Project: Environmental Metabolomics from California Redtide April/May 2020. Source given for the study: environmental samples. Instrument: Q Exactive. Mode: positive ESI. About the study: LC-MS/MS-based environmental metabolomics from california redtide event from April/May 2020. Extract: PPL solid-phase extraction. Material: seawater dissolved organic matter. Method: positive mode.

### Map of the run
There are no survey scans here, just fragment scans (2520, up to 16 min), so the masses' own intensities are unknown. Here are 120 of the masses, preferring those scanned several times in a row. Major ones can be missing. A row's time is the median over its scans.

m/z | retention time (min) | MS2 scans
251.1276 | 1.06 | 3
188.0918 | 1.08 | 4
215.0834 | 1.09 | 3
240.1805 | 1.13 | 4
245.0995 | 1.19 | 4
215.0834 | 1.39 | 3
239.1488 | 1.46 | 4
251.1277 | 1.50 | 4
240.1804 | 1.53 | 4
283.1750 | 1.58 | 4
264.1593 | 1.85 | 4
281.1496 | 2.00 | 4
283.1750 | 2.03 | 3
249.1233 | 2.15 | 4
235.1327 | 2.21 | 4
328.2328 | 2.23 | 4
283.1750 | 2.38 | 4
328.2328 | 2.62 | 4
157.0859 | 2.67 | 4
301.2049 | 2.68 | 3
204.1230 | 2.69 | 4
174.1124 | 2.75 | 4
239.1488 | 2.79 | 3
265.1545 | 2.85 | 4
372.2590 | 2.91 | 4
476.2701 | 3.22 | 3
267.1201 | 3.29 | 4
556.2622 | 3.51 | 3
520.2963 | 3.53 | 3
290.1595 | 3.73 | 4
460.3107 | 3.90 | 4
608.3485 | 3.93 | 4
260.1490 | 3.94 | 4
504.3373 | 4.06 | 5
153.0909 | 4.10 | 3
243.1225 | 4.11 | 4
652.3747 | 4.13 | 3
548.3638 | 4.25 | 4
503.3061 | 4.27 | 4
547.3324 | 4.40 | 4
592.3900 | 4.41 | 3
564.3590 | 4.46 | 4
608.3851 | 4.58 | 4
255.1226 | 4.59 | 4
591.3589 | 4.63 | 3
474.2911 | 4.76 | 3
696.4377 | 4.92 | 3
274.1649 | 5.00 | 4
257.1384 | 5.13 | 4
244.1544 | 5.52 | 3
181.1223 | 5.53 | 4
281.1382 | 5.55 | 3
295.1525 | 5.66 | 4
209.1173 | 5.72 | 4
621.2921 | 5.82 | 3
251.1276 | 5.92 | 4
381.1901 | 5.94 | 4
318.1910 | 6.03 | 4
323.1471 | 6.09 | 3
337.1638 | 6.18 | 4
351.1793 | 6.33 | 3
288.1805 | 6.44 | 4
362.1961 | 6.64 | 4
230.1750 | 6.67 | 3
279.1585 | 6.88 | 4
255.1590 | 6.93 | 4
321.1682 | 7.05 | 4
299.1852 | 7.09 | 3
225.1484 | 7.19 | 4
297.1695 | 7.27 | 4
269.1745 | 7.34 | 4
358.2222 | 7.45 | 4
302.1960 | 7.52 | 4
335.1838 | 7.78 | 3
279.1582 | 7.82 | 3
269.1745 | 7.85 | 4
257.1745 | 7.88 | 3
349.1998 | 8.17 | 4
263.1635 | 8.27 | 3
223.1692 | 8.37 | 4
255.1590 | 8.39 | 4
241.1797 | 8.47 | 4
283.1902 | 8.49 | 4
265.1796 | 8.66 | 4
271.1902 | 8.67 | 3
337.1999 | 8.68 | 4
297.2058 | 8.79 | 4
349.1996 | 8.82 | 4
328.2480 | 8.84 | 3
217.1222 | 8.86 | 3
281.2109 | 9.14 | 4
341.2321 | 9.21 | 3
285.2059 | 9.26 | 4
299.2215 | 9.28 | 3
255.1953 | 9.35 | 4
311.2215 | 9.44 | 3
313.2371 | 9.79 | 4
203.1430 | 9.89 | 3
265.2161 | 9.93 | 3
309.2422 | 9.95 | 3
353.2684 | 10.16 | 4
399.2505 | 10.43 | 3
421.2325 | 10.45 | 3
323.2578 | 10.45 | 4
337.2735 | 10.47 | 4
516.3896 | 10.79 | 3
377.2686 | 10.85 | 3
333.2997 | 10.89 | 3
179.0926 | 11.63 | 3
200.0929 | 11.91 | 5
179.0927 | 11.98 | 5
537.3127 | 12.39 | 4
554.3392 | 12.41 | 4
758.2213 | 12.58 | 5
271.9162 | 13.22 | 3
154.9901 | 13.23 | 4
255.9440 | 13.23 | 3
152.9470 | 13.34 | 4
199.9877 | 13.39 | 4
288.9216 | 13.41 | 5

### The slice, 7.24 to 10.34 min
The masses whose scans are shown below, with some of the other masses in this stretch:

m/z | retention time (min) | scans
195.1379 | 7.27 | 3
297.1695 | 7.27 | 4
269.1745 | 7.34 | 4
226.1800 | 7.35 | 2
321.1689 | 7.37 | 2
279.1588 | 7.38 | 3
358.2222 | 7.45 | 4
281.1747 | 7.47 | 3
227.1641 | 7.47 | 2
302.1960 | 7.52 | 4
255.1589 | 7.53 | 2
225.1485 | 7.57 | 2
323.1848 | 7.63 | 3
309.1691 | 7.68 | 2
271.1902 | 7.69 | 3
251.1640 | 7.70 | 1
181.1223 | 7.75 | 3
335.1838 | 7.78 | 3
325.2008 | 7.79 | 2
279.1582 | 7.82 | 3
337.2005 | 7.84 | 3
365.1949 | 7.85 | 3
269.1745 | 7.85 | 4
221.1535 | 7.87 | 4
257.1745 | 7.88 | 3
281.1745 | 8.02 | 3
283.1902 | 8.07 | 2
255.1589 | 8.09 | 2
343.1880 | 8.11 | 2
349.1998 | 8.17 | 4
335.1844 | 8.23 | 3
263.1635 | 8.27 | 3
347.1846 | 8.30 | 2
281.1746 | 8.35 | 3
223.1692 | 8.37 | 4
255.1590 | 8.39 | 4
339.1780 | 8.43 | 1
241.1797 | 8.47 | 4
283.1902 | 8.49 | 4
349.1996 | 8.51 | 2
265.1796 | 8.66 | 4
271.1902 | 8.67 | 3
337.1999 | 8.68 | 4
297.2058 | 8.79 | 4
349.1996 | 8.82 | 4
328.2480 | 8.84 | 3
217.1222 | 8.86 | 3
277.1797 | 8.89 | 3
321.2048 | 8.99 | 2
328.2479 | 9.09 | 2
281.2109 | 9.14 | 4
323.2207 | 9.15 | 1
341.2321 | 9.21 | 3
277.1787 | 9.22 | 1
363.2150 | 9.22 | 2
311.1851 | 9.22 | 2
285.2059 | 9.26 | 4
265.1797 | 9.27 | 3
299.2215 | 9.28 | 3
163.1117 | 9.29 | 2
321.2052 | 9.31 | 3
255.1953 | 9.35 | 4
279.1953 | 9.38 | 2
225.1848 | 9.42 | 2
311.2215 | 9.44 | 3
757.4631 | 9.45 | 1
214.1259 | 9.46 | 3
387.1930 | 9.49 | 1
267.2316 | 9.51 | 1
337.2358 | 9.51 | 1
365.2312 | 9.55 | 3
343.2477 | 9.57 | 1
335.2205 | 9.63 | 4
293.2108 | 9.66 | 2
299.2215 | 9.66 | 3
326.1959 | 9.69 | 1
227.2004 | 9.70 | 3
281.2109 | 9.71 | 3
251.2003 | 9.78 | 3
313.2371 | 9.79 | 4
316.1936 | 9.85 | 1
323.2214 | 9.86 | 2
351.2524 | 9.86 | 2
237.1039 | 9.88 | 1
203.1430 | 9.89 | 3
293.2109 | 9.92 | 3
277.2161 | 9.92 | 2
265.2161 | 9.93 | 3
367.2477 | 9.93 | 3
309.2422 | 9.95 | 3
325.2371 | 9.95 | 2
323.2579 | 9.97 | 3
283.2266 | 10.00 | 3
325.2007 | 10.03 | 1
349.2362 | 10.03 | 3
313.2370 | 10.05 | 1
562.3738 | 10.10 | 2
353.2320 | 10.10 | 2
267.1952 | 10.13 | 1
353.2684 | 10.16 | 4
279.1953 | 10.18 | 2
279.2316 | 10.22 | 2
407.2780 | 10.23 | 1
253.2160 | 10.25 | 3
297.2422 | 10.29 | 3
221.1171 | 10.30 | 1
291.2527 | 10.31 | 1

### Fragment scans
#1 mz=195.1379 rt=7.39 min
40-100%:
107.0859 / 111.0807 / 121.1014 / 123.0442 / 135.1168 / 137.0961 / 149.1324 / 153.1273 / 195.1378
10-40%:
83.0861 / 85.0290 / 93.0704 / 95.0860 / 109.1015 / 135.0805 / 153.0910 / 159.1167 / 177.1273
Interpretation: Likely formula C12H18O2 ([M+H]+, ion C12H19O2+).
Peak assignments: m/z 83.0861 C6H11+; m/z 85.0290 C4H5O2+; m/z 93.0704 C7H9+; m/z 95.0860 C7H11+; m/z 107.0859 C8H11+ loss of C4H8O2; m/z 109.1015 C8H13+ loss of C4H6O2; m/z 111.0807 C7H11O+ loss of C5H8O; m/z 123.0442 C7H7O2+ loss of C5H12; m/z 135.1168 C10H15+ loss of C2H4O2; m/z 149.1324 C11H17+ loss of CH2O2; m/z 153.0910 C9H13O2+ loss of C3H6; m/z 153.1273 C10H17O+ loss of C2H2O; m/z 159.1167 C12H15+ loss of 2 H2O; m/z 177.1273 C12H17O+ loss of H2O; m/z 195.1378 precursor

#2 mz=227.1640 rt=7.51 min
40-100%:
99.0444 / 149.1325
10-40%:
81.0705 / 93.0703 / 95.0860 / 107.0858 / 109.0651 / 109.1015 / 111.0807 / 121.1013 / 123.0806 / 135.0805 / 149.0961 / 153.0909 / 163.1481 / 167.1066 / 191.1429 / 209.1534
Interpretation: Likely formula C13H22O3 ([M+H]+, ion C13H23O3+).
Candidates for C13H22O3 [M+H]+, with the chance of each: 20% tridecane-2,7,12-trione, CC(=O)CCCCC(=O)CCCCC(C)=O; 80% other
Peak assignments: m/z 81.0705 C6H9+; m/z 93.0703 C7H9+; m/z 95.0860 C7H11+; m/z 99.0444 C5H7O2+; m/z 107.0858 C8H11+; m/z 109.0651 C7H9O+; m/z 109.1015 C8H13+; m/z 111.0807 C7H11O+; m/z 149.1325 C11H17+ loss of C2H6O3; m/z 153.0909 C9H13O2+ loss of C4H10O; m/z 163.1481 C12H19+ loss of CH2O2 + H2O; m/z 167.1066 C10H15O2+ loss of C3H8O; m/z 191.1429 C13H19O+ loss of 2 H2O; m/z 209.1534 C13H21O2+ loss of H2O

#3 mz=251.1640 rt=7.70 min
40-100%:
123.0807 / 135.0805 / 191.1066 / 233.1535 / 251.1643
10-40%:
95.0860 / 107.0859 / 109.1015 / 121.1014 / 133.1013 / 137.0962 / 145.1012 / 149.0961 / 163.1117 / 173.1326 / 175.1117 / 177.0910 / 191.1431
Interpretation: Likely formula C15H22O3 ([M+H]+, ion C15H23O3+).
Peak assignments: m/z 95.0860 C7H11+; m/z 107.0859 C8H11+; m/z 109.1015 C8H13+; m/z 145.1012 C11H13+; m/z 163.1117 C11H15O+ loss of C4H8O2; m/z 173.1326 C13H17+ loss of C2H6O3; m/z 175.1117 C12H15O+ loss of C3H8O2; m/z 177.0910 C11H13O2+ loss of C4H10O; m/z 191.1066 C12H15O2+ loss of C3H8O; m/z 191.1431 C13H19O+ loss of C2H4O2; m/z 233.1535 C15H21O2+ loss of H2O; m/z 251.1643 precursor

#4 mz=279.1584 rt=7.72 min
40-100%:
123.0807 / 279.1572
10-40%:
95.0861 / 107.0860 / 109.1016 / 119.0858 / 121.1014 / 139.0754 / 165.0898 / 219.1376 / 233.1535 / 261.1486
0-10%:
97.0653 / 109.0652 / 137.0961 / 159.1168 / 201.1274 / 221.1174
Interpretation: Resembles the [M+H-2H2O]+ spectrum of Dihydroartemisinin (CC1CCC2C(C)C(O)OC3OC4(C)CCC1C32OO4, m/z 249.1485); the precursor differs by +CH2O. Ion formula C16H23O4+. The formula is firmer than the structure.
Peak assignments: m/z 95.0861 C7H11+; m/z 97.0653 C6H9O+; m/z 107.0860 C8H11+; m/z 109.0652 C7H9O+; m/z 119.0858 C9H11+; m/z 139.0754 C8H11O2+; m/z 201.1274 C14H17O+ loss of C2H6O3; m/z 221.1174 C13H17O3+ loss of C3H6O; m/z 233.1535 C15H21O2+ loss of CH2O2; m/z 261.1486 C16H21O3+ loss of H2O; m/z 279.1572 precursor

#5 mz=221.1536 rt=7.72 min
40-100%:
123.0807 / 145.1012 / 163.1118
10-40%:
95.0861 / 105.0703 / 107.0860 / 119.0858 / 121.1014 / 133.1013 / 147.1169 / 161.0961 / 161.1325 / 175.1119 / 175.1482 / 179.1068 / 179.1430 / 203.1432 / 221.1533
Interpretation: Ion formula C14H21O2+; adduct and structure open.
Peak assignments: m/z 95.0861 C7H11+; m/z 105.0703 C8H9+; m/z 107.0860 C8H11+; m/z 119.0858 C9H11+; m/z 145.1012 C11H13+ loss of C3H8O2; m/z 147.1169 C11H15+ loss of C3H6O2; m/z 161.0961 C11H13O+ loss of C3H8O; m/z 161.1325 C12H17+ loss of C2H4O2; m/z 163.1118 C11H15O+ loss of C3H6O; m/z 175.1119 C12H15O+ loss of C2H6O; m/z 175.1482 C13H19+ loss of CH2O2; m/z 179.1068 C11H15O2+ loss of C3H6; m/z 179.1430 C12H19O+ loss of C2H2O; m/z 203.1432 C14H19O+ loss of H2O; m/z 221.1533 precursor

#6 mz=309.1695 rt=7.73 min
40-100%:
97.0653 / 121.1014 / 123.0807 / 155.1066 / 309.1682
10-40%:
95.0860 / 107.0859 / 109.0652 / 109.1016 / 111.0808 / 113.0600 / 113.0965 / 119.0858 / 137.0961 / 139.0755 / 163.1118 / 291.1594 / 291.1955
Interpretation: Mass differences fit H2O to 291.1594, C6H10O4 to 163.1118. Small ions: 119.0858 C9H11+, 113.0965 C7H13O+, 113.0600 C6H9O2+, 111.0808 C7H11O+, 109.1016 C8H13+, 109.0652 C7H9O+, 107.0859 C8H11+, 97.0653 C6H9O+, 95.0860 C7H11+. Formula: undetermined. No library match.

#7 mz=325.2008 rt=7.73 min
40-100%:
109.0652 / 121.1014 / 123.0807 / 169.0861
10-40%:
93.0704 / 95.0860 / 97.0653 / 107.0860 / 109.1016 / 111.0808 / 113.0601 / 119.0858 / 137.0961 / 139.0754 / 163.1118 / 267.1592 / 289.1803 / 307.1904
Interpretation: Ion formula C18H29O5+; adduct and structure open.
Peak assignments: m/z 93.0704 C7H9+; m/z 95.0860 C7H11+; m/z 97.0653 C6H9O+; m/z 107.0860 C8H11+; m/z 109.0652 C7H9O+; m/z 109.1016 C8H13+; m/z 111.0808 C7H11O+; m/z 113.0601 C6H9O2+; m/z 119.0858 C9H11+; m/z 139.0754 C8H11O2+; m/z 163.1118 C11H15O+; m/z 169.0861 C9H13O3+; m/z 267.1592 C15H23O4+ loss of C3H6O; m/z 289.1803 C18H25O3+ loss of 2 H2O; m/z 307.1904 C18H27O4+ loss of H2O

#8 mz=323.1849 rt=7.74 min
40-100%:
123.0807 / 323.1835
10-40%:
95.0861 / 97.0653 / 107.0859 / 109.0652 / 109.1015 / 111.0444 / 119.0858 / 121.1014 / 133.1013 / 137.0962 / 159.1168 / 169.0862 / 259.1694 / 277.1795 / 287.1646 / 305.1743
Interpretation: Mass differences fit H2O to 305.1743, 2 H2O to 287.1646, CH2O2 to 277.1795, CH2O2 + H2O to 259.1694. Small ions: 119.0858 C9H11+, 111.0444 C6H7O2+, 109.1015 C8H13+, 109.0652 C7H9O+, 107.0859 C8H11+, 97.0653 C6H9O+, 95.0861 C7H11+. Formula: undetermined. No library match.

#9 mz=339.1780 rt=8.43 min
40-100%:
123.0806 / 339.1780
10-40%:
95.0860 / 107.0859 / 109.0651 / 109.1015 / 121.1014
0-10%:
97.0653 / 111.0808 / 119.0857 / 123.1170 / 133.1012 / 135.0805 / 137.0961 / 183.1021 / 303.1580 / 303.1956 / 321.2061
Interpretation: Ion formula probably C16H28NaO6+. Another ion of the same compound would help confirm this.
Peak assignments: m/z 95.0860 C7H11+; m/z 97.0653 C6H9O+; m/z 107.0859 C8H11+; m/z 109.0651 C7H9O+; m/z 109.1015 C8H13+; m/z 111.0808 C7H11O+; m/z 119.0857 C9H11+; m/z 123.1170 C9H15+; m/z 183.1021 C10H15O3+; m/z 339.1780 precursor

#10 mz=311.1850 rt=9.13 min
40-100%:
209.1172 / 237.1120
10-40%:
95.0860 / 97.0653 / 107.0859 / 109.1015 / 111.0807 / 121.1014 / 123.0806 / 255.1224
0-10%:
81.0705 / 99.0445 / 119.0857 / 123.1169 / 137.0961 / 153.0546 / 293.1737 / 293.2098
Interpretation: Likely formula C17H26O5 ([M+H]+, ion C17H27O5+). A better scan would help confirm this.
Peak assignments: m/z 81.0705 C6H9+; m/z 95.0860 C7H11+; m/z 97.0653 C6H9O+; m/z 99.0445 C5H7O2+; m/z 107.0859 C8H11+; m/z 109.1015 C8H13+; m/z 111.0807 C7H11O+; m/z 119.0857 C9H11+; m/z 123.1169 C9H15+; m/z 153.0546 C8H9O3+; m/z 209.1172 C12H17O3+; m/z 237.1120 C13H17O4+ loss of C4H10O

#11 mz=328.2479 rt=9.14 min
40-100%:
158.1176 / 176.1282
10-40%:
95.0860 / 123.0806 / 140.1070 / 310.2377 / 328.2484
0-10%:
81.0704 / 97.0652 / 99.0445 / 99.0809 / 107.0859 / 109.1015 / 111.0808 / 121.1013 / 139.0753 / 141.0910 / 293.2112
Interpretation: Likely CC(C)CC1NC(=O)CCCCCCCC(C)OC(=O)CC1O or a close isomer (C18H33NO4, [M+H]+).
Peak assignments: m/z 81.0704 C6H9+; m/z 95.0860 C7H11+; m/z 97.0652 C6H9O+; m/z 99.0445 C5H7O2+; m/z 99.0809 C6H11O+; m/z 107.0859 C8H11+; m/z 109.1015 C8H13+; m/z 111.0808 C7H11O+; m/z 139.0753 C8H11O2+; m/z 140.1070 C8H14NO+; m/z 141.0910 C8H13O2+; m/z 158.1176 C8H16NO2+; m/z 176.1282 C8H18NO3+; m/z 293.2112 C18H29O3+ loss of H2O + NH3; m/z 310.2377 C18H32NO3+ loss of H2O; m/z 328.2484 precursor

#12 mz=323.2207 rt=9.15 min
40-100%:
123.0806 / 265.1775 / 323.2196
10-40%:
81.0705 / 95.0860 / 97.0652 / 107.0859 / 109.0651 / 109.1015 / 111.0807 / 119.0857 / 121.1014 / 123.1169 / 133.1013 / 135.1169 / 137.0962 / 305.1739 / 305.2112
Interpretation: Mass differences fit H2O to 305.2112. Small ions: 135.1169 C10H15+, 123.1169 C9H15+, 119.0857 C9H11+, 111.0807 C7H11O+, 109.1015 C8H13+, 109.0651 C7H9O+, 107.0859 C8H11+, 97.0652 C6H9O+, 95.0860 C7H11+, 81.0705 C6H9+. Formula: undetermined. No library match.

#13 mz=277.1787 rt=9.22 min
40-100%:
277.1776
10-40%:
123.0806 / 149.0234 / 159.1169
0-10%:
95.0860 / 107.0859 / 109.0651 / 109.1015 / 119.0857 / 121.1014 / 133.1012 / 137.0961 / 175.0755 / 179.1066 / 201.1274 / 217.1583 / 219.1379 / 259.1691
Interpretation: Mass differences fit H2O to 259.1691, C2H4O2 to 217.1583. Small ions: 159.1169 C12H15+, 149.0234 C8H5O3+, 119.0857 C9H11+, 109.1015 C8H13+, 109.0651 C7H9O+, 107.0859 C8H11+, 95.0860 C7H11+. Commonly read as 149.0234 (phthalate), though other structures fit. Formula: undetermined. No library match. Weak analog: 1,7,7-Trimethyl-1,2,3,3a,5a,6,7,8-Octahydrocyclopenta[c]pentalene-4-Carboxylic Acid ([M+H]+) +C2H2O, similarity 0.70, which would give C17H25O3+.

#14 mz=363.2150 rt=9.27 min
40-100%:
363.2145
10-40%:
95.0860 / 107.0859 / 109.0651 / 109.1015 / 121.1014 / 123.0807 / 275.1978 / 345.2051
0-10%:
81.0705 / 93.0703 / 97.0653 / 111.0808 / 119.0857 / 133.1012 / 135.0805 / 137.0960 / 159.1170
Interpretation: Mass differences fit H2O to 345.2051. Small ions: 159.1170 C12H15+, 119.0857 C9H11+, 111.0808 C7H11O+, 109.1015 C8H13+, 109.0651 C7H9O+, 107.0859 C8H11+, 97.0653 C6H9O+, 95.0860 C7H11+, 93.0703 C7H9+, 81.0705 C6H9+. Formula: undetermined. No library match. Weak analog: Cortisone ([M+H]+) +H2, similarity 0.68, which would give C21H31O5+.

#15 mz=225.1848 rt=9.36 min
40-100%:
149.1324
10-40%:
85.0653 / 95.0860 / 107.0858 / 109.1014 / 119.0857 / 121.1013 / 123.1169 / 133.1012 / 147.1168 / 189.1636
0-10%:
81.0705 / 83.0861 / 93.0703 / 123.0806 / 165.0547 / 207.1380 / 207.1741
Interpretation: Likely formula C14H24O2 ([M+H]+, ion C14H25O2+).
Peak assignments: m/z 81.0705 C6H9+; m/z 83.0861 C6H11+; m/z 85.0653 C5H9O+; m/z 93.0703 C7H9+; m/z 95.0860 C7H11+; m/z 107.0858 C8H11+; m/z 109.1014 C8H13+; m/z 119.0857 C9H11+; m/z 123.1169 C9H15+; m/z 147.1168 C11H15+; m/z 149.1324 C11H17+ loss of C3H8O2; m/z 189.1636 C14H21+ loss of 2 H2O; m/z 207.1741 C14H23O+ loss of H2O

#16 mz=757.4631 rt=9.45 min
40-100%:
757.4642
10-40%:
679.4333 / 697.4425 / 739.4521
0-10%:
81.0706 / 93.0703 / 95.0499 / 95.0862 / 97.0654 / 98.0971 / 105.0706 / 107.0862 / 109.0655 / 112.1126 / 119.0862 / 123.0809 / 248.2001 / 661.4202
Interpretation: Likely formula C42H64N2O10 ([M+H]+, ion C42H65N2O10+).
Peak assignments: m/z 81.0706 C6H9+; m/z 93.0703 C7H9+; m/z 95.0499 C6H7O+; m/z 95.0862 C7H11+; m/z 97.0654 C6H9O+; m/z 98.0971 C6H12N+; m/z 105.0706 C8H9+; m/z 107.0862 C8H11+; m/z 109.0655 C7H9O+; m/z 112.1126 C7H14N+; m/z 119.0862 C9H11+; m/z 661.4202 C37H59NO9+•; m/z 679.4333 C40H59N2O7+ loss of C2H6O3; m/z 697.4425 C40H61N2O8+ loss of C2H4O2; m/z 757.4642 precursor

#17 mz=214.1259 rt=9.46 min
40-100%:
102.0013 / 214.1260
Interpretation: [M+H]+ of C11H19NOS, probably Octhilinone, CCCCCCCCn1sccc1=O. A better scan would help confirm this.
Candidates for C11H19NOS [M+H]+, with the chance of each: 80% Octhilinone, CCCCCCCCn1sccc1=O; 5% 2-octoxy-1,3-thiazole, CCCCCCCCOc1nccs1; 15% other
Peak assignments: m/z 102.0013 C3H4NOS+; m/z 214.1260 precursor

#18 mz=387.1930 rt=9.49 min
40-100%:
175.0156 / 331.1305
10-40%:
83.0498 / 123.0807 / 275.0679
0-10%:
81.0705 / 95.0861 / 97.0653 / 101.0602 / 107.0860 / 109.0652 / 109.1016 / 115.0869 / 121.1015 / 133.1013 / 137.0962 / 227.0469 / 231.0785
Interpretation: Ion formula probably C21H27N2O5+.
Peak assignments: m/z 81.0705 C6H9+; m/z 83.0498 C5H7O+; m/z 95.0861 C7H11+; m/z 97.0653 C6H9O+; m/z 101.0602 C5H9O2+; m/z 107.0860 C8H11+; m/z 109.0652 C7H9O+; m/z 109.1016 C8H13+; m/z 115.0869 C5H11N2O+; m/z 275.0679 C13H11N2O5+; m/z 331.1305 C17H19N2O5+ loss of C4H8

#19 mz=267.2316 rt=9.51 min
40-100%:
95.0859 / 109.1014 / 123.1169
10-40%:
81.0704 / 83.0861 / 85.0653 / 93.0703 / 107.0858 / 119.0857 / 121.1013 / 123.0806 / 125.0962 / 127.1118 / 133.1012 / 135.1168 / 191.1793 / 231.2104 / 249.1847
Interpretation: Likely formula C17H30O2 ([M+H]+, ion C17H31O2+).
Peak assignments: m/z 81.0704 C6H9+; m/z 83.0861 C6H11+; m/z 85.0653 C5H9O+; m/z 93.0703 C7H9+; m/z 95.0859 C7H11+; m/z 107.0858 C8H11+; m/z 109.1014 C8H13+; m/z 119.0857 C9H11+; m/z 123.1169 C9H15+; m/z 125.0962 C8H13O+; m/z 127.1118 C8H15O+; m/z 135.1168 C10H15+; m/z 191.1793 C14H23+ loss of C3H8O2

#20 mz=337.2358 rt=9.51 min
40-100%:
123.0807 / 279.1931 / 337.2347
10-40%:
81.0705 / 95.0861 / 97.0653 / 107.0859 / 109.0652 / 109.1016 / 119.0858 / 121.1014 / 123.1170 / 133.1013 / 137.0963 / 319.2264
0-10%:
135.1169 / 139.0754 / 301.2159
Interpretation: Ion formula probably C18H34NaO4+. Another ion of the same compound would help confirm this.
Peak assignments: m/z 81.0705 C6H9+; m/z 95.0861 C7H11+; m/z 97.0653 C6H9O+; m/z 107.0859 C8H11+; m/z 109.0652 C7H9O+; m/z 109.1016 C8H13+; m/z 119.0858 C9H11+; m/z 123.1170 C9H15+; m/z 135.1169 C10H15+; m/z 139.0754 C8H11O2+; m/z 279.1931 C15H28NaO3+ loss of C3H6O; m/z 319.2264 C18H32NaO3+ loss of H2O; m/z 337.2347 precursor

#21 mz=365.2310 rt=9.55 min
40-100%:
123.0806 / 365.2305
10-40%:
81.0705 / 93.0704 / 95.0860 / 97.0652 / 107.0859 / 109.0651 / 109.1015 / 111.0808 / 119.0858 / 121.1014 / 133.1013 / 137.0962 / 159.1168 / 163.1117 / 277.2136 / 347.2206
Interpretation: Ion formula probably C19H34NaO5+.
Candidates for C19H34O5 [M+Na]+, with the chance of each: 18% CCC1OC(=O)CC(O)C(C)C(O)C(C)CCC(=O)C(C)CC1C; 8% CC1CCCC(O)CCCOC(=O)CC(O)C(C)(C)C(=O)C(C)C1; 3% CC1CCCOC(=O)CC(O)C(C)C(=O)C(C)C(O)C(C)CCC1; 71% other
Peak assignments: m/z 81.0705 C6H9+; m/z 93.0704 C7H9+; m/z 95.0860 C7H11+; m/z 97.0652 C6H9O+; m/z 107.0859 C8H11+; m/z 109.0651 C7H9O+; m/z 109.1015 C8H13+; m/z 111.0808 C7H11O+; m/z 119.0858 C9H11+; m/z 159.1168 C12H15+; m/z 163.1117 C11H15O+; m/z 347.2206 C19H32NaO4+ loss of H2O; m/z 365.2305 precursor

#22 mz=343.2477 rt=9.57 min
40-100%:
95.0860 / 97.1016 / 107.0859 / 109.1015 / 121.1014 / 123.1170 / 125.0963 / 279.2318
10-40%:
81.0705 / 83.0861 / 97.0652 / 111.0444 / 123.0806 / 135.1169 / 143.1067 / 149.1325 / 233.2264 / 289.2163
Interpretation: Likely formula C19H34O5 ([M+H]+, ion C19H35O5+).
Candidates for C19H34O5 [M+H]+, with the chance of each: 14% 2,2,14,14-tetramethyl-8-oxopentadecanedioic acid, CC(C)(CCCCCC(=O)CCCCCC(C)(C)C(=O)O)C(=O)O; 86% other
Peak assignments: m/z 81.0705 C6H9+; m/z 83.0861 C6H11+; m/z 95.0860 C7H11+; m/z 97.0652 C6H9O+; m/z 97.1016 C7H13+; m/z 107.0859 C8H11+; m/z 109.1015 C8H13+; m/z 111.0444 C6H7O2+; m/z 123.1170 C9H15+; m/z 125.0963 C8H13O+; m/z 135.1169 C10H15+; m/z 143.1067 C8H15O2+; m/z 149.1325 C11H17+; m/z 233.2264 C17H29+; m/z 279.2318 C18H31O2+ loss of CH2O2 + H2O; m/z 289.2163 C19H29O2+ loss of 3 H2O

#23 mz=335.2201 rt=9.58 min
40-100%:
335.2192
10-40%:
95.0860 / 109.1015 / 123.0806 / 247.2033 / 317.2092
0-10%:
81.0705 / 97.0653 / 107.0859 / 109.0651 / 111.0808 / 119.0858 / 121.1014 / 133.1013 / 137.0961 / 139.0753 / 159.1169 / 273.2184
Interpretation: Likely formula C18H32O4 ([M+Na]+, ion C18H32NaO4+).
Peak assignments: m/z 81.0705 C6H9+; m/z 95.0860 C7H11+; m/z 97.0653 C6H9O+; m/z 107.0859 C8H11+; m/z 109.0651 C7H9O+; m/z 109.1015 C8H13+; m/z 111.0808 C7H11O+; m/z 119.0858 C9H11+; m/z 139.0753 C8H11O2+; m/z 159.1169 C12H15+; m/z 247.2033 C15H28NaO+ loss of C3H4O3; m/z 317.2092 C18H30NaO3+ loss of H2O; m/z 335.2192 precursor

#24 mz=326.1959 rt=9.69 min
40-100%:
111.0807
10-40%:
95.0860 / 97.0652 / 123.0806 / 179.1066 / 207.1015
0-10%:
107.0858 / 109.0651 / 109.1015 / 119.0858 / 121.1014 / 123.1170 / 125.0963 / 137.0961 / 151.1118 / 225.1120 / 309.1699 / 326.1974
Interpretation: Likely formula C17H24O5 ([M+NH4]+, ion C17H28NO5+).
Peak assignments: m/z 95.0860 C7H11+; m/z 97.0652 C6H9O+; m/z 107.0858 C8H11+; m/z 109.0651 C7H9O+; m/z 109.1015 C8H13+; m/z 111.0807 C7H11O+; m/z 119.0858 C9H11+; m/z 123.1170 C9H15+; m/z 125.0963 C8H13O+; m/z 151.1118 C10H15O+; m/z 179.1066 C11H15O2+; m/z 207.1015 C12H15O3+; m/z 225.1120 C12H17O4+; m/z 309.1699 C17H25O5+ loss of NH3; m/z 326.1974 precursor

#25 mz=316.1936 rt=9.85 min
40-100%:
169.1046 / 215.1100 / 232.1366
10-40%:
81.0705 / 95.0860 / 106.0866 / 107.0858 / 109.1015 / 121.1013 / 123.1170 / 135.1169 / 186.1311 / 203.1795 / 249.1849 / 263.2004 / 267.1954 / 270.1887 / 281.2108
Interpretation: Likely formula C16H29NO3S ([M+H]+, ion C16H30NO3S+).
Peak assignments: m/z 81.0705 C6H9+; m/z 95.0860 C7H11+; m/z 106.0866 C4H12NO2+; m/z 107.0858 C8H11+; m/z 109.1015 C8H13+; m/z 123.1170 C9H15+; m/z 135.1169 C10H15+; m/z 169.1046 C10H17S+; m/z 186.1311 C10H20NS+; m/z 203.1795 C15H23+; m/z 215.1100 C11H19O2S+; m/z 232.1366 C11H22NO2S+ loss of C5H8O; m/z 249.1849 C16H25O2+; m/z 267.1954 C16H27O3+ loss of H3NS; m/z 270.1887 C15H28NOS+ loss of CH2O2

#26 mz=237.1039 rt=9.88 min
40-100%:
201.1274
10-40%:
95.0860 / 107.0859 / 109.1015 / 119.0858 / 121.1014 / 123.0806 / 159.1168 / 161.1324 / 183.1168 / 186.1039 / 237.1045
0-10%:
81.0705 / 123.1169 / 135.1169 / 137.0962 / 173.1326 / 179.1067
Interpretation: Ion formula probably C14H18ClO+.
Peak assignments: m/z 81.0705 C6H9+; m/z 95.0860 C7H11+; m/z 107.0859 C8H11+; m/z 109.1015 C8H13+; m/z 119.0858 C9H11+; m/z 123.1169 C9H15+; m/z 135.1169 C10H15+; m/z 159.1168 C12H15+ loss of C2H3ClO; m/z 161.1324 C12H17+ loss of C2HClO; m/z 173.1326 C13H17+ loss of CHClO; m/z 183.1168 C14H15+; m/z 201.1274 C14H17O+ loss of HCl; m/z 237.1045 precursor

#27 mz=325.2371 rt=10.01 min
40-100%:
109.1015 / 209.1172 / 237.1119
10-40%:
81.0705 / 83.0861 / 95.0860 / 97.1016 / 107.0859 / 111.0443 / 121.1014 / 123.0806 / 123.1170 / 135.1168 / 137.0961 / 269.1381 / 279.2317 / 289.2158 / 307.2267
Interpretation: Likely formula C19H32O4 ([M+H]+, ion C19H33O4+).
Peak assignments: m/z 81.0705 C6H9+; m/z 83.0861 C6H11+; m/z 95.0860 C7H11+; m/z 97.1016 C7H13+; m/z 107.0859 C8H11+; m/z 109.1015 C8H13+; m/z 111.0443 C6H7O2+; m/z 123.1170 C9H15+; m/z 135.1168 C10H15+; m/z 209.1172 C12H17O3+

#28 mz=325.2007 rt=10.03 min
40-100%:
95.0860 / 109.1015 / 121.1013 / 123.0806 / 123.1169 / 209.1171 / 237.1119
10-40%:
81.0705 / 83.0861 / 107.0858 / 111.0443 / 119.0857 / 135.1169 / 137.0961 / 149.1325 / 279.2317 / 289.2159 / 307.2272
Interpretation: Likely formula C18H28O5 ([M+H]+, ion C18H29O5+).
Peak assignments: m/z 81.0705 C6H9+; m/z 83.0861 C6H11+; m/z 95.0860 C7H11+; m/z 107.0858 C8H11+; m/z 109.1015 C8H13+; m/z 111.0443 C6H7O2+; m/z 119.0857 C9H11+; m/z 123.1169 C9H15+; m/z 135.1169 C10H15+; m/z 149.1325 C11H17+; m/z 209.1171 C12H17O3+; m/z 237.1119 C13H17O4+ loss of C5H12O

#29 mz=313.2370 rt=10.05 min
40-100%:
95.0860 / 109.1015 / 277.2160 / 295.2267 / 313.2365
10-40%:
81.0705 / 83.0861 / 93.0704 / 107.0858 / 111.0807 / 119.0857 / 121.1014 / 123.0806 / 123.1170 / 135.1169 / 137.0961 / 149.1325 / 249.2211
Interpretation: Mass differences fit H2O to 295.2267, 2 H2O to 277.2160, CH2O2 + H2O to 249.2211. Small ions: 149.1325 C11H17+, 135.1169 C10H15+, 123.1170 C9H15+, 111.0807 C7H11O+, 109.1015 C8H13+, 107.0858 C8H11+, 95.0860 C7H11+, 93.0704 C7H9+, 83.0861 C6H11+, 81.0705 C6H9+. Formula: undetermined. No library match.

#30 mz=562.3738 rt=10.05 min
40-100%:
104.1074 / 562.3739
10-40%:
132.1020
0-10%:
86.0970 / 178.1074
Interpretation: Ion formula probably C32H52NO7+.
Peak assignments: m/z 86.0970 C5H12N+; m/z 104.1074 C5H14NO+; m/z 132.1020 C6H14NO2+; m/z 178.1074 C7H16NO4+; m/z 562.3739 precursor

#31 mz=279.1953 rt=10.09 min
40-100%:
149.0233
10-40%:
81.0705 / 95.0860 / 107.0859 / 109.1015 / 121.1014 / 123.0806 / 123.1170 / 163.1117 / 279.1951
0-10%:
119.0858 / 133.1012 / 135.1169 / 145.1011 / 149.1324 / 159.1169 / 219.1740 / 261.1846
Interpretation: Ion formula C17H27O3+; adduct and structure open.
Peak assignments: m/z 81.0705 C6H9+; m/z 95.0860 C7H11+; m/z 107.0859 C8H11+; m/z 109.1015 C8H13+; m/z 119.0858 C9H11+; m/z 123.1170 C9H15+; m/z 135.1169 C10H15+; m/z 145.1011 C11H13+; m/z 149.1324 C11H17+; m/z 159.1169 C12H15+; m/z 163.1117 C11H15O+; m/z 279.1951 precursor

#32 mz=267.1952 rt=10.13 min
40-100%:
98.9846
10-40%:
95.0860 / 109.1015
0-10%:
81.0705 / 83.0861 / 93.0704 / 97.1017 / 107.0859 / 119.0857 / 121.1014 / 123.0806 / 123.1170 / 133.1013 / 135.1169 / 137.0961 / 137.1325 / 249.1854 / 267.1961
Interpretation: Ion formula C16H27O3+; adduct and structure open. Much of the strong signal is not assigned to this ion.

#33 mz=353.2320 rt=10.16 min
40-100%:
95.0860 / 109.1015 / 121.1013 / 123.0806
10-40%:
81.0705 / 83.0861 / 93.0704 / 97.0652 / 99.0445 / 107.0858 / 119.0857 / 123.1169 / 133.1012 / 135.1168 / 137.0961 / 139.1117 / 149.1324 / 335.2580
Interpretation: Likely formula C20H32O5 ([M+H]+, ion C20H33O5+).
Peak assignments: m/z 81.0705 C6H9+; m/z 83.0861 C6H11+; m/z 93.0704 C7H9+; m/z 95.0860 C7H11+; m/z 97.0652 C6H9O+; m/z 99.0445 C5H7O2+; m/z 107.0858 C8H11+; m/z 109.1015 C8H13+; m/z 119.0857 C9H11+; m/z 123.1169 C9H15+; m/z 135.1168 C10H15+; m/z 139.1117 C9H15O+; m/z 149.1324 C11H17+

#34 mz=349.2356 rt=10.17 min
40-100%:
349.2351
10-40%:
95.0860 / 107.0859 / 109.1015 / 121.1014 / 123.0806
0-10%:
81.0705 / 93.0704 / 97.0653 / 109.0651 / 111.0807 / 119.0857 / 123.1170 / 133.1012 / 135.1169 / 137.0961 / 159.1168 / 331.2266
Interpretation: Mass differences fit H2O to 331.2266. Small ions: 135.1169 C10H15+, 123.1170 C9H15+, 119.0857 C9H11+, 111.0807 C7H11O+, 109.1015 C8H13+, 109.0651 C7H9O+, 107.0859 C8H11+, 97.0653 C6H9O+, 95.0860 C7H11+, 93.0704 C7H9+, 81.0705 C6H9+. Formula: undetermined. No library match.

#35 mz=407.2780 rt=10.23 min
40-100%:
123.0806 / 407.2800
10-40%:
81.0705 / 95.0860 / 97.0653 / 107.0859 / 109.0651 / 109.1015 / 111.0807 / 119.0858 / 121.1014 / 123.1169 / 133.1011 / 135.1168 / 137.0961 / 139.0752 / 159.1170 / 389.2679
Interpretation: Ion formula probably C22H40NaO5+. Another ion of the same compound would help confirm this.
Peak assignments: m/z 81.0705 C6H9+; m/z 95.0860 C7H11+; m/z 97.0653 C6H9O+; m/z 107.0859 C8H11+; m/z 109.0651 C7H9O+; m/z 109.1015 C8H13+; m/z 111.0807 C7H11O+; m/z 119.0858 C9H11+; m/z 123.1169 C9H15+; m/z 135.1168 C10H15+; m/z 139.0752 C8H11O2+; m/z 159.1170 C12H15+; m/z 389.2679 C22H38NaO4+ loss of H2O; m/z 407.2800 precursor

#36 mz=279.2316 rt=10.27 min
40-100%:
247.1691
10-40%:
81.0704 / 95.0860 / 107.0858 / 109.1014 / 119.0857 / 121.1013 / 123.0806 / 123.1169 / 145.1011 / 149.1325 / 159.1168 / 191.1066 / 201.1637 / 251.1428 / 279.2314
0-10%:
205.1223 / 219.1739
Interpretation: Ion formula C18H31O2+; adduct and structure open.
Peak assignments: m/z 81.0704 C6H9+; m/z 95.0860 C7H11+; m/z 107.0858 C8H11+; m/z 109.1014 C8H13+; m/z 119.0857 C9H11+; m/z 123.1169 C9H15+; m/z 145.1011 C11H13+; m/z 149.1325 C11H17+; m/z 201.1637 C15H21+; m/z 279.2314 precursor

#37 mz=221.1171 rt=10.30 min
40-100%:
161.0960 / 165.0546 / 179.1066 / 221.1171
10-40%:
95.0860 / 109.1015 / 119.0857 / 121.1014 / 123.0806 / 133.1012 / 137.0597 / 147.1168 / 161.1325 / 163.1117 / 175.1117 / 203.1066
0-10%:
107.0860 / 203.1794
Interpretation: Likely formula C13H16O3 ([M+H]+, ion C13H17O3+).
Candidates for C13H16O3 [M+H]+, with the chance of each: 29% CC(=O)C=CC12OC1(C)C=CC(=O)C2(C)C; 5% 7-tert-butyl-1-oxaspiro[4.5]deca-6,9-diene-2,8-dione, CC(C)(C)C1=CC2(C=CC1=O)CCC(=O)O2; 66% other
Peak assignments: m/z 95.0860 C7H11+; m/z 107.0860 C8H11+; m/z 109.1015 C8H13+; m/z 119.0857 C9H11+; m/z 137.0597 C8H9O2+ loss of C5H8O; m/z 147.1168 C11H15+ loss of C2H2O3; m/z 161.0960 C11H13O+ loss of C2H4O2; m/z 163.1117 C11H15O+ loss of C2H2O2; m/z 165.0546 C9H9O3+ loss of C4H8; m/z 175.1117 C12H15O+ loss of CH2O2; m/z 179.1066 C11H15O2+ loss of C2H2O; m/z 203.1066 C13H15O2+ loss of H2O; m/z 221.1171 precursor

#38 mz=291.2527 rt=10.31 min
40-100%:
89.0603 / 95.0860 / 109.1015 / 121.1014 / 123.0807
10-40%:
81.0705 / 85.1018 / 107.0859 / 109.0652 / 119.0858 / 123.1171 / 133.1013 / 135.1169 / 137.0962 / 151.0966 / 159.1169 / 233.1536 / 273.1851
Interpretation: Likely formula C16H34O4 ([M+H]+, ion C16H35O4+). A better scan would help confirm this.
Peak assignments: m/z 81.0705 C6H9+; m/z 85.1018 C6H13+; m/z 95.0860 C7H11+; m/z 107.0859 C8H11+; m/z 109.0652 C7H9O+; m/z 109.1015 C8H13+; m/z 119.0858 C9H11+; m/z 123.1171 C9H15+; m/z 135.1169 C10H15+; m/z 151.0966 C6H15O4+

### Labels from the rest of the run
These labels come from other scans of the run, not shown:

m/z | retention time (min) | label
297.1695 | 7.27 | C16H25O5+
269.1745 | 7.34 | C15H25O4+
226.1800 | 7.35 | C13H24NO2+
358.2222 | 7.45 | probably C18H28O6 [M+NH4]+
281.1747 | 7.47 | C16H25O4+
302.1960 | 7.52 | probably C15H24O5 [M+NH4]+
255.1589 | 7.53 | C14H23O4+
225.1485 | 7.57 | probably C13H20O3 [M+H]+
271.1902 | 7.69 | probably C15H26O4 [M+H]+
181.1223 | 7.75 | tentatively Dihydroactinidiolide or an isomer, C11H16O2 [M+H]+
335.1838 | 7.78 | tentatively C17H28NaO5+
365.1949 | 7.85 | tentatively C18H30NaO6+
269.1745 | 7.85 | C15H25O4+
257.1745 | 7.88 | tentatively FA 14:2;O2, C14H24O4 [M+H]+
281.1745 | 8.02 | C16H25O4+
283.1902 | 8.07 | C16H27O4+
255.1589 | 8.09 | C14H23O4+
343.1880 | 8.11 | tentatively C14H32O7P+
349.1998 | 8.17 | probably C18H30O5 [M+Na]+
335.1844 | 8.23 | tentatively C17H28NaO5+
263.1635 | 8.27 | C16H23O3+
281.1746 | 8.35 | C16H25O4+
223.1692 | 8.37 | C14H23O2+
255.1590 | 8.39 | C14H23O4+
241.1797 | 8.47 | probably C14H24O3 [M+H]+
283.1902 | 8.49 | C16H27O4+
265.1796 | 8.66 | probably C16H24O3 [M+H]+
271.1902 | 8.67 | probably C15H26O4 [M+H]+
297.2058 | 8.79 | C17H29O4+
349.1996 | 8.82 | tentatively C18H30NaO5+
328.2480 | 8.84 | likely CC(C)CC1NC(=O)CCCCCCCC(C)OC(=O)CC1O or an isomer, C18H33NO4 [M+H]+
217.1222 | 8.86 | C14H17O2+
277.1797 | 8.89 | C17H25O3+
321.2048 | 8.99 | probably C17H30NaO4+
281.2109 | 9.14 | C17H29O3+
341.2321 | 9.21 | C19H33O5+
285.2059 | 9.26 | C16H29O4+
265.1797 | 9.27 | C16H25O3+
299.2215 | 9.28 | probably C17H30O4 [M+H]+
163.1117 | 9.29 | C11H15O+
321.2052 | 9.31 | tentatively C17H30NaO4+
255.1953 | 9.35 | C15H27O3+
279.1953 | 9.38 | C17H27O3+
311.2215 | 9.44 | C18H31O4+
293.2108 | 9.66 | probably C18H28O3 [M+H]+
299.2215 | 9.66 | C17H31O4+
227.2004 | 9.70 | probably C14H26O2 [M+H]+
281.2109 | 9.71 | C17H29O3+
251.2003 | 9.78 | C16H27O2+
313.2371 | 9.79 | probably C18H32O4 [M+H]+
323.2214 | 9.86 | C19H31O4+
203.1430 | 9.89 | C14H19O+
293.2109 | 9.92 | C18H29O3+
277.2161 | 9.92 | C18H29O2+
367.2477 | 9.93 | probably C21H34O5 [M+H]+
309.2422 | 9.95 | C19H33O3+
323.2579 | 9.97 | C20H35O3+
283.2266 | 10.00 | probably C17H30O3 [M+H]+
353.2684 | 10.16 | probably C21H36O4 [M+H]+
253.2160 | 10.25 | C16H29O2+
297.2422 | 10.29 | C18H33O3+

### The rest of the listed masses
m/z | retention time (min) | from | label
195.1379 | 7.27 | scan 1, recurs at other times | probably C12H18O2 [M+H]+ (perhaps background, or a peak's tail)
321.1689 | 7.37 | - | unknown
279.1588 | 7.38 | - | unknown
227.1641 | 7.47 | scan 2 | probably C13H22O3 [M+H]+
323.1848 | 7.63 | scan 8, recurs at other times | unknown (perhaps background, or a peak's tail)
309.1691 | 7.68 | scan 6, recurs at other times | unknown (perhaps background, or a peak's tail)
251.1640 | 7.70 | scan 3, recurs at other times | probably C15H22O3 [M+H]+ (perhaps background, or a peak's tail)
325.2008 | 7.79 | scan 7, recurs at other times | C18H29O5+ (perhaps background, or a peak's tail)
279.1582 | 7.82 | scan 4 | C16H23O4+
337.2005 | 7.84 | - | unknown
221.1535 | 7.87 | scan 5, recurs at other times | C14H21O2+ (perhaps background, or a peak's tail)
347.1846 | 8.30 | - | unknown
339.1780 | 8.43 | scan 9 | tentatively C16H28NaO6+
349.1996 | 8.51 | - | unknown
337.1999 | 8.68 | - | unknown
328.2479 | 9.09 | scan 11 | likely CC(C)CC1NC(=O)CCCCCCCC(C)OC(=O)CC1O or an isomer, C18H33NO4 [M+H]+
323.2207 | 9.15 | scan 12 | unknown
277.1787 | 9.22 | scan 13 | unknown
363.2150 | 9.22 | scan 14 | unknown
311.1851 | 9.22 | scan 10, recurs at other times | probably C17H26O5 [M+H]+ (perhaps background, or a peak's tail)
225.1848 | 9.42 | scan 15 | probably C14H24O2 [M+H]+
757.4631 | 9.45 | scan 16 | probably C42H64N2O10 [M+H]+
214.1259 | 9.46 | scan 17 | likely Octhilinone, C11H19NOS [M+H]+, usually a lab contaminant
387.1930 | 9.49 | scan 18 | tentatively C21H27N2O5+
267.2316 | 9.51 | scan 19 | probably C17H30O2 [M+H]+
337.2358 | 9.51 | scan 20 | tentatively C18H34NaO4+
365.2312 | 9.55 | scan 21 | tentatively C19H34NaO5+
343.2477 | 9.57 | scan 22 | probably C19H34O5 [M+H]+
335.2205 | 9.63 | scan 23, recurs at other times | probably C18H32O4 [M+Na]+ (perhaps background, or a peak's tail)
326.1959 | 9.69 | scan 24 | probably C17H24O5 [M+NH4]+
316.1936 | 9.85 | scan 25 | probably C16H29NO3S [M+H]+
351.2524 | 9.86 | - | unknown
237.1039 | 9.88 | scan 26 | tentatively C14H18ClO+
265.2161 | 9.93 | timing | probably [M+H-H2O]+ of the molecule that gives 283.2266 (C17H30O3)
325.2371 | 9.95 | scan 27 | probably C19H32O4 [M+H]+
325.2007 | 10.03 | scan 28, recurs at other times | probably C18H28O5 [M+H]+ (perhaps background, or a peak's tail)
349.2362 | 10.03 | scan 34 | unknown
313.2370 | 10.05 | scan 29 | unknown
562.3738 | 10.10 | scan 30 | tentatively C32H52NO7+
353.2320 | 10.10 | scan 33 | probably C20H32O5 [M+H]+
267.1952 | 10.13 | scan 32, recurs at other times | probably C16H27O3+ (the spectrum may be mixed) (perhaps background, or a peak's tail)
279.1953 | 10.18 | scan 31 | C17H27O3+
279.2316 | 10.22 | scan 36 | C18H31O2+
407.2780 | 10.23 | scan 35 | tentatively C22H40NaO5+
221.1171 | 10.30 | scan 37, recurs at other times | probably C13H16O3 [M+H]+ (perhaps background, or a peak's tail)
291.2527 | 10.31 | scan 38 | probably C16H34O4 [M+H]+

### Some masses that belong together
- At 10.00 min, 2 masses probably come from one molecule, C17H30O3: 283.2266 [M+H]+ and 265.2161 [M+H-H2O]+.